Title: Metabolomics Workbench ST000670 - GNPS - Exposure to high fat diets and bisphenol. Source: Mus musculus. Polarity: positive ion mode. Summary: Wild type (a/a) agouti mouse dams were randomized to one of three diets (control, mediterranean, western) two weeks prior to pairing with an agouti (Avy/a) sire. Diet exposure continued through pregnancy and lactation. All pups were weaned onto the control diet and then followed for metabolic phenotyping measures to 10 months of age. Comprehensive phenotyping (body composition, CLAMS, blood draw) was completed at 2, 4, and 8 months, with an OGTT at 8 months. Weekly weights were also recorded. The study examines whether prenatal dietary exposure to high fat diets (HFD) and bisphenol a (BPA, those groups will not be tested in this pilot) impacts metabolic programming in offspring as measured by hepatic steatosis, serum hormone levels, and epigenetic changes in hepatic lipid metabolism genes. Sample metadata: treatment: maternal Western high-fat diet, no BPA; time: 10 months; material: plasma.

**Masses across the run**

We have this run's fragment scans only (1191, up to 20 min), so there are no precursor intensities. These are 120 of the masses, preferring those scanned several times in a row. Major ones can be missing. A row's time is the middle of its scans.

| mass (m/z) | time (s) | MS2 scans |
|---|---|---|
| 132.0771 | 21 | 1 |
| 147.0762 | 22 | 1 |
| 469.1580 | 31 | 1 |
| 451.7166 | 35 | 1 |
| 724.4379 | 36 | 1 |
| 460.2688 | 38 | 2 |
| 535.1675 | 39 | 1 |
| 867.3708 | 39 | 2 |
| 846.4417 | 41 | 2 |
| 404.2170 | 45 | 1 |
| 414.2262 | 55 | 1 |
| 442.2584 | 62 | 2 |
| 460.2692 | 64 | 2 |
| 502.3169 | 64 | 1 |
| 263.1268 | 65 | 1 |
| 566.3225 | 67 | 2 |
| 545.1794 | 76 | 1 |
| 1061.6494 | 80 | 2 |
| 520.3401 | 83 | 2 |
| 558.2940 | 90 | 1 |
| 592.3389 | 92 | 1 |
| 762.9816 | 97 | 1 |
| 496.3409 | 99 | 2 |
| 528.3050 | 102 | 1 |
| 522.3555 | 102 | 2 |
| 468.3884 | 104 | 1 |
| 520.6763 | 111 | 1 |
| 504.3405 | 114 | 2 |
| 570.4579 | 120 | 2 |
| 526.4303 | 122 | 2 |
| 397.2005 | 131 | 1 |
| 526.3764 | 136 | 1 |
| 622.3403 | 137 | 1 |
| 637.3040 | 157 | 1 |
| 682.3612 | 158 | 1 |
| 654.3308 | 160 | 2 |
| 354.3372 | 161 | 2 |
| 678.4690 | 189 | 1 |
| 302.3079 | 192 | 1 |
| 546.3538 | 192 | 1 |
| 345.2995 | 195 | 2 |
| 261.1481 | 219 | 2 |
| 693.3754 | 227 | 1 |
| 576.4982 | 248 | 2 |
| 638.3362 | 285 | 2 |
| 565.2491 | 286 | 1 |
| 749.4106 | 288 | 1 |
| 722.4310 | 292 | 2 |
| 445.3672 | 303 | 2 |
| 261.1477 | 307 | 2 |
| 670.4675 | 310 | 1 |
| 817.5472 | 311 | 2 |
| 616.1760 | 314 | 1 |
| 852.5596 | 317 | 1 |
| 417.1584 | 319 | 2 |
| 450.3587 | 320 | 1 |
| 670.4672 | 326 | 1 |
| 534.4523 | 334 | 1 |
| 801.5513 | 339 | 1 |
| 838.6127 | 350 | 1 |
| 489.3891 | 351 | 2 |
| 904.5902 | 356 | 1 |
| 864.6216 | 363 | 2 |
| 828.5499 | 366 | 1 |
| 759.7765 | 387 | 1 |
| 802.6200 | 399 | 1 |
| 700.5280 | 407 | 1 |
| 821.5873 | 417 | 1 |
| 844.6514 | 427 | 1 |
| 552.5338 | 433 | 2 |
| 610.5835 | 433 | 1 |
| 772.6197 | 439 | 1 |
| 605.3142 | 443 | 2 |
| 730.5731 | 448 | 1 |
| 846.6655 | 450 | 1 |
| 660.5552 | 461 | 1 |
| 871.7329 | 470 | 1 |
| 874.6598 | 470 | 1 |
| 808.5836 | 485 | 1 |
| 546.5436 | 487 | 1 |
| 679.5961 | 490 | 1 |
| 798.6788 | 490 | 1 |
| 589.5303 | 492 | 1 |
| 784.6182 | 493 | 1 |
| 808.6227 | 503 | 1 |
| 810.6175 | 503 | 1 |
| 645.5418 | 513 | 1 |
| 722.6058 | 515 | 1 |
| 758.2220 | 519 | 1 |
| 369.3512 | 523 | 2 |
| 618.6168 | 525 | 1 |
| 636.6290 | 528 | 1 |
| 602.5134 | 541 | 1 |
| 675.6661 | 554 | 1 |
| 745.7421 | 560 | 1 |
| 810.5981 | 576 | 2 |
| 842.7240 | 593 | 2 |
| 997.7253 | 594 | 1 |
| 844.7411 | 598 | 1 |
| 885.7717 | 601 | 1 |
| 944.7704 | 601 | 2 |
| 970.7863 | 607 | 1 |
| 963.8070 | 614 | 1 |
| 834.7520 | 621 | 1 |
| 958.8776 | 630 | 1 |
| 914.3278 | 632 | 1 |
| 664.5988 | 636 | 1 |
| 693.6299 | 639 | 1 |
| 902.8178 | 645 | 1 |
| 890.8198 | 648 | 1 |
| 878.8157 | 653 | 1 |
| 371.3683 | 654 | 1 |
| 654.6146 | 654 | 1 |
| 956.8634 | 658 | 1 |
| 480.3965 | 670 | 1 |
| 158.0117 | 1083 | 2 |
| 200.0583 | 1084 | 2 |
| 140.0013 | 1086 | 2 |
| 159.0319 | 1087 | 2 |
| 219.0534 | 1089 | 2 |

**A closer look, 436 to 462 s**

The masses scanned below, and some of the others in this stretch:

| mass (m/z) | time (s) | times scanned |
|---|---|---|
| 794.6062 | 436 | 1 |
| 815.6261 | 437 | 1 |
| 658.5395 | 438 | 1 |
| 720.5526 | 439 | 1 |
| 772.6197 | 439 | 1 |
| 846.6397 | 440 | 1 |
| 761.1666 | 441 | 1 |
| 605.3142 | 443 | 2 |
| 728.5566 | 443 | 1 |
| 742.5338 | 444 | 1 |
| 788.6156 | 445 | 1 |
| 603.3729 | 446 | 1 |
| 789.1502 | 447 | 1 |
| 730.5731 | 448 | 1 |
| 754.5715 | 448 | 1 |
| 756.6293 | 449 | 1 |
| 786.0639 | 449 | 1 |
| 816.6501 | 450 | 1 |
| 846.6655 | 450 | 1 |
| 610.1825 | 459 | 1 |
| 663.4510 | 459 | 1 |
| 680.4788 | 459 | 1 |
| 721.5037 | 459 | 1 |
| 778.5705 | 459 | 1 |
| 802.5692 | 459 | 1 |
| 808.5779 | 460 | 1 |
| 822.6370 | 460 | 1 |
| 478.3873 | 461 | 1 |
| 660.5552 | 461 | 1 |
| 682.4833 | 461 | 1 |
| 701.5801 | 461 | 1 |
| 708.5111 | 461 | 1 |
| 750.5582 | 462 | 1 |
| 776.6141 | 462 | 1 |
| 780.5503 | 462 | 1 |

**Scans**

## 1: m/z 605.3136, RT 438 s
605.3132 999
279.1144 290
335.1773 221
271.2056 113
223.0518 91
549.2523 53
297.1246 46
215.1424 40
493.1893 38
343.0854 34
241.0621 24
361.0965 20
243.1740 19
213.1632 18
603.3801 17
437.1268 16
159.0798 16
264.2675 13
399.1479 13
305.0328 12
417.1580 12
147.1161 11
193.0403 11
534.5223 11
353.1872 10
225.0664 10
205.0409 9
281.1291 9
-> Level 3: C33H50O6P2 | [M+H]+ | Bis (2,4-di-tert-butylphenyl) pentaerythritol diphosphite or isomer | c1cc(C(C)(C)C)cc(C(C)(C)C)c1OP1OCC2(COP(Oc3ccc(C(C)(C)C)cc3C(C)(C)C)OC2)CO1.
Peak assignments:
  159.0798 C11H11O+
  213.1632 C16H21+
  215.1424 C15H19O+
  223.0518 C11H12O3P+
  243.1740 C17H23O+
  271.2056 C19H27O+
  335.1773 C19H28O3P+
  605.3132 precursor

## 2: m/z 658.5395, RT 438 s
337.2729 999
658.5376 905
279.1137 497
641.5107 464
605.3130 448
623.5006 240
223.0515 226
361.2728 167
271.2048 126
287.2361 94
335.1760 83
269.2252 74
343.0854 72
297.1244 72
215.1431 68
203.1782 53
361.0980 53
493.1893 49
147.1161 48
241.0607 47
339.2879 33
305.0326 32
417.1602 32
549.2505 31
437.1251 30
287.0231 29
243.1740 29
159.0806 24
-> The fragments point to diacylglycerol: DG 18:2_20:4, C41H68O5, [M+NH4]+.
Peak assignments:
  147.1161 C11H15+
  203.1782 C15H23+
  215.1431 C15H19O+
  269.2252 C20H29+
  271.2048 C19H27O+
  287.2361 C20H31O+
  337.2729 C21H37O3+
  361.2728 C23H37O3+
  623.5006 C41H67O4+ (H2O + NH3 lost)
  641.5107 C41H69O5+ (NH3 lost)
  658.5376 precursor

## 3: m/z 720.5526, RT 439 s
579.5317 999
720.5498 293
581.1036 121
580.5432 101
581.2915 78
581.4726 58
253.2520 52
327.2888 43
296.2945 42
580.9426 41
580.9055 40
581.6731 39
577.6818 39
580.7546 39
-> PE 34:0, C39H78NO8P, [M+H]+; phosphatidylethanolamine by its class-specific fragments.
Peak assignments:
  253.2520 C17H33O+
  296.2945 C19H38NO+
  327.2888 C20H39O3+
  579.5317 C37H71O4+
  720.5498 precursor

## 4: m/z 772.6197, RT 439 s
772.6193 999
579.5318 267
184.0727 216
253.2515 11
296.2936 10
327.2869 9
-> Lipid: PC O-36:2 (C44H86NO7P, [M+H]+).
Peak assignments:
  184.0727 C5H15NO4P+
  253.2515 C17H33O+
  579.5318 C37H71O4+
  772.6193 precursor

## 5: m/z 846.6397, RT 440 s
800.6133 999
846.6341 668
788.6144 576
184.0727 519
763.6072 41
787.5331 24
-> Lipid: PC O-42:7 (C50H88NO7P, [M+H]+).
Peak assignments:
  184.0727 C5H15NO4P+
  846.6341 precursor

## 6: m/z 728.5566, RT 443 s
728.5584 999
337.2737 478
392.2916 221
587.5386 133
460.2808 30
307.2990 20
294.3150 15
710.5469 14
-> Ion formula C41H79NO7P+; adduct and structure open. Likely class: Glycerophospholipids.
Peak assignments:
  307.2990 C21H39O+
  337.2737 C21H37O3+
  460.2808 C23H43NO6P+
  587.5386 C39H71O3+
  728.5584 precursor

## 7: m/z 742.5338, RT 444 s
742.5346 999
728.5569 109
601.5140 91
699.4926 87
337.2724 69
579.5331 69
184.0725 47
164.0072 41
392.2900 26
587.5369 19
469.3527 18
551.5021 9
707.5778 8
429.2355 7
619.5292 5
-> Tentative composition C39H78NNaO8P+. Likely class: Glycerophospholipids. A better scan would help confirm this.
Peak assignments:
  164.0072 C2H8NNaO4P+
  429.2355 C20H39NaO6P+
  587.5369 C37H72NaO3+
  601.5140 C37H70NaO4+
  699.4926 C37H73NaO8P+ (C2H5N lost)
  742.5346 precursor

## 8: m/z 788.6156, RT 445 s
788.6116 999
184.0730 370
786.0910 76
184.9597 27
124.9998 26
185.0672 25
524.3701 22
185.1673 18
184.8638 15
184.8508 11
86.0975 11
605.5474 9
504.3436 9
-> phosphatidylcholine; PC 36:1; C44H86NO8P; [M+H]+. Sum composition; the individual chains are not resolved.
Peak assignments:
  124.9998 C2H6O4P+
  184.0730 C5H15NO4P+
  524.3701 C26H55NO7P+
  788.6116 precursor

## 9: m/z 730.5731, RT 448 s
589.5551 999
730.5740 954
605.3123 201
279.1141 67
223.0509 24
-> Tentative composition C41H81NO7P+. Likely class: Glycerophospholipids.
Peak assignments:
  279.1141 C15H20O3P+
  589.5551 C39H73O3+
  730.5740 precursor

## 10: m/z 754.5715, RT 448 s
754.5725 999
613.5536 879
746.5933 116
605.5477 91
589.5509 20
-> Tentative composition C43H81NO7P+.
Peak assignments:
  605.5477 C39H73O4+
  613.5536 C41H73O3+
  754.5725 precursor

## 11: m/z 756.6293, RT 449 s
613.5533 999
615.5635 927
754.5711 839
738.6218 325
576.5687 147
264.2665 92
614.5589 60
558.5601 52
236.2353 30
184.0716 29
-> [M+H]+ of HexCer 38:1;O2, C44H85NO8.

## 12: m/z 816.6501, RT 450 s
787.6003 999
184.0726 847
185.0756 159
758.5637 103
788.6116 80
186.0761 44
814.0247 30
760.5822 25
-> Level 3: PC 38:1 | C46H90NO8P | [M+H]+. Only the total of carbons and double bonds is known.
Peak assignments:
  184.0726 C5H15NO4P+
  758.5637 C42H81NO8P+ (C4H10 lost)
  788.6116 C44H87NO8P+ (C2H4 lost)

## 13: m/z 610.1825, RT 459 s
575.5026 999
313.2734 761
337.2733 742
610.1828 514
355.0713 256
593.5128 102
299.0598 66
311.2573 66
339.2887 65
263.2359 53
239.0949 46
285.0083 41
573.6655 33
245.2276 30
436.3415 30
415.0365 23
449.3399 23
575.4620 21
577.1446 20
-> Likely siloxane background ion. A better scan would help confirm this.

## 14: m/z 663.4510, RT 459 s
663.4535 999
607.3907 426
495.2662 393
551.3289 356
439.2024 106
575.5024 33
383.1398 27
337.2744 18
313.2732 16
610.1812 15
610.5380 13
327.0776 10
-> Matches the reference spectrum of Tris(2,4-di-tert-butylphenyl)phosphate. Formula C42H63O4P, ion [M+H]+, structure CC(C)(C)c1ccc(OP(=O)(Oc2ccc(C(C)(C)C)cc2C(C)(C)C)Oc2ccc(C(C)(C)C)cc2C(C)(C)C)c(C(C)(C)C)c1. Compound class: Organic acids and derivatives / Organic phosphoric acids and derivatives.
Peak assignments:
  383.1398 C22H24O4P+
  439.2024 C26H32O4P+
  495.2662 C30H40O4P+
  551.3289 C34H48O4P+
  607.3907 C38H56O4P+ (C4H8 lost)
  663.4535 precursor

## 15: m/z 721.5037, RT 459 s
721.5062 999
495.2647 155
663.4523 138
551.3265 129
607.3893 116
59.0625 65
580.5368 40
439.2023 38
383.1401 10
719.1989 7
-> Tentative composition C44H70N2O4P+. Another ion of the same compound would help confirm this.
Peak assignments:
  439.2023 C26H32O4P+
  495.2647 C30H40O4P+
  551.3265 C34H48O4P+
  607.3893 C38H56O4P+
  663.4523 C42H64O4P+ (C2H6N2 lost)
  721.5062 precursor

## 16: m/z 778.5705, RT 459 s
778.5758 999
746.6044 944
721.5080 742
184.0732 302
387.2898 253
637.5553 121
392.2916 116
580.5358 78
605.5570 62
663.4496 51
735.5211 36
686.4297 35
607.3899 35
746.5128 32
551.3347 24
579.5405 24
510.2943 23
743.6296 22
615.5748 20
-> Tentative composition C45H81NO7P+.
Peak assignments:
  184.0732 C5H15NO4P+
  387.2898 C25H39O3+
  637.5553 C43H73O3+
  721.5080 C41H72NO7P+•
  778.5758 precursor

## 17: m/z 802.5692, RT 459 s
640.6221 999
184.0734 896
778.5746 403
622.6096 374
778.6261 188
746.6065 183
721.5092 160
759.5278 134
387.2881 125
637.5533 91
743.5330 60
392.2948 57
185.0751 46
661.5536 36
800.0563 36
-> Tentative composition C45H82NNaO7P+. Likely class: Glycerophospholipids. Another ion of the same compound would help confirm this.
Peak assignments:
  392.2948 C27H38NO+
  622.6096 C40H80NO3+
  721.5092 C40H75NaO7P+ (C5H7N lost)
  759.5278 C43H77NaO7P+ (C2H5N lost)

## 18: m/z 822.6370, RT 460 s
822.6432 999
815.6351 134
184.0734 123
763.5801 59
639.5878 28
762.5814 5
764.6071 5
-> ether phosphatidylcholine; PC O-40:5; C48H88NO7P; [M+H]+.
Peak assignments:
  184.0734 C5H15NO4P+
  763.5801 C45H82NO6P+•
  822.6432 precursor

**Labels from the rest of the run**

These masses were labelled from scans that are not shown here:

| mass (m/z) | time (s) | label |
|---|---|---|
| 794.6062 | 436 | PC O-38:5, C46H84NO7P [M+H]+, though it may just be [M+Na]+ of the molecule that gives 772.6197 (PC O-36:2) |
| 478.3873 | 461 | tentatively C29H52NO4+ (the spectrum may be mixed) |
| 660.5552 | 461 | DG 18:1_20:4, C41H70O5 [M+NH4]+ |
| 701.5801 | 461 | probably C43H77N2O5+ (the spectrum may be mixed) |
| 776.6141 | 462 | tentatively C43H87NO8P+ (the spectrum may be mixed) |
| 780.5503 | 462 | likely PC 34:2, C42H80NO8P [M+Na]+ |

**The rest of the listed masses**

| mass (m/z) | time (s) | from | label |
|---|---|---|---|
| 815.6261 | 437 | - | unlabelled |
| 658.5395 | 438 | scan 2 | DG 18:2_20:4, C41H68O5 [M+NH4]+ |
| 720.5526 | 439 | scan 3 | PE 34:0, C39H78NO8P [M+H]+ |
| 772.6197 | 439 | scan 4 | PC O-36:2, C44H86NO7P [M+H]+ |
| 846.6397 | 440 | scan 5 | PC O-42:7, C50H88NO7P [M+H]+ |
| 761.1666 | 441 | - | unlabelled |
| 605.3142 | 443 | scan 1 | tentatively Bis (2,4-di-tert-butylphenyl) pentaerythritol diphosphite or an isomer, C33H50O6P2 [M+H]+, usually a lab contaminant |
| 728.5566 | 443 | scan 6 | C41H79NO7P+ |
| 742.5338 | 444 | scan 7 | tentatively C39H78NNaO8P+ |
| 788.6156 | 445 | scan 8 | PC 36:1, C44H86NO8P [M+H]+ |
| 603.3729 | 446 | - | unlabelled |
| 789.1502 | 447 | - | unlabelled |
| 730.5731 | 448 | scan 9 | tentatively C41H81NO7P+ |
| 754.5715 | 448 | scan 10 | tentatively C43H81NO7P+ |
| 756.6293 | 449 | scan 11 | likely HexCer 38:1;O2, C44H85NO8 [M+H]+ |
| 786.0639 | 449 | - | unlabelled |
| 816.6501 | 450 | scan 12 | PC 38:1, C46H90NO8P [M+H]+ |
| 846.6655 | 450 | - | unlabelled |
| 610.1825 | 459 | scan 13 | probably a siloxane background ion |
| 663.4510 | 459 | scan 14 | putatively Tris(2,4-di-tert-butylphenyl)phosphate, C42H63O4P [M+H]+, usually a lab contaminant |
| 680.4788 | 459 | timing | probably [M+NH4]+ of the molecule that gives 663.4510 (putatively Tris(2,4-di-tert-butylphenyl)phosphate), usually a lab contaminant |
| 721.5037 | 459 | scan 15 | tentatively C44H70N2O4P+ |
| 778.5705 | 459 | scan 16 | tentatively C45H81NO7P+ |
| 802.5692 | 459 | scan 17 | tentatively C45H82NNaO7P+ |
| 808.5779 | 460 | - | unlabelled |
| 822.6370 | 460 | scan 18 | PC O-40:5, C48H88NO7P [M+H]+ |
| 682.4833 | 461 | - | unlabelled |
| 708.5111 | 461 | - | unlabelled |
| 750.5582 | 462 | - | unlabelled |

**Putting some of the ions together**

- At 459 s, 2 masses probably come from one molecule, putatively Tris(2,4-di-tert-butylphenyl)phosphate (C42H63O4P), usually a lab contaminant: 663.4510 [M+H]+ and 680.4788 [M+NH4]+.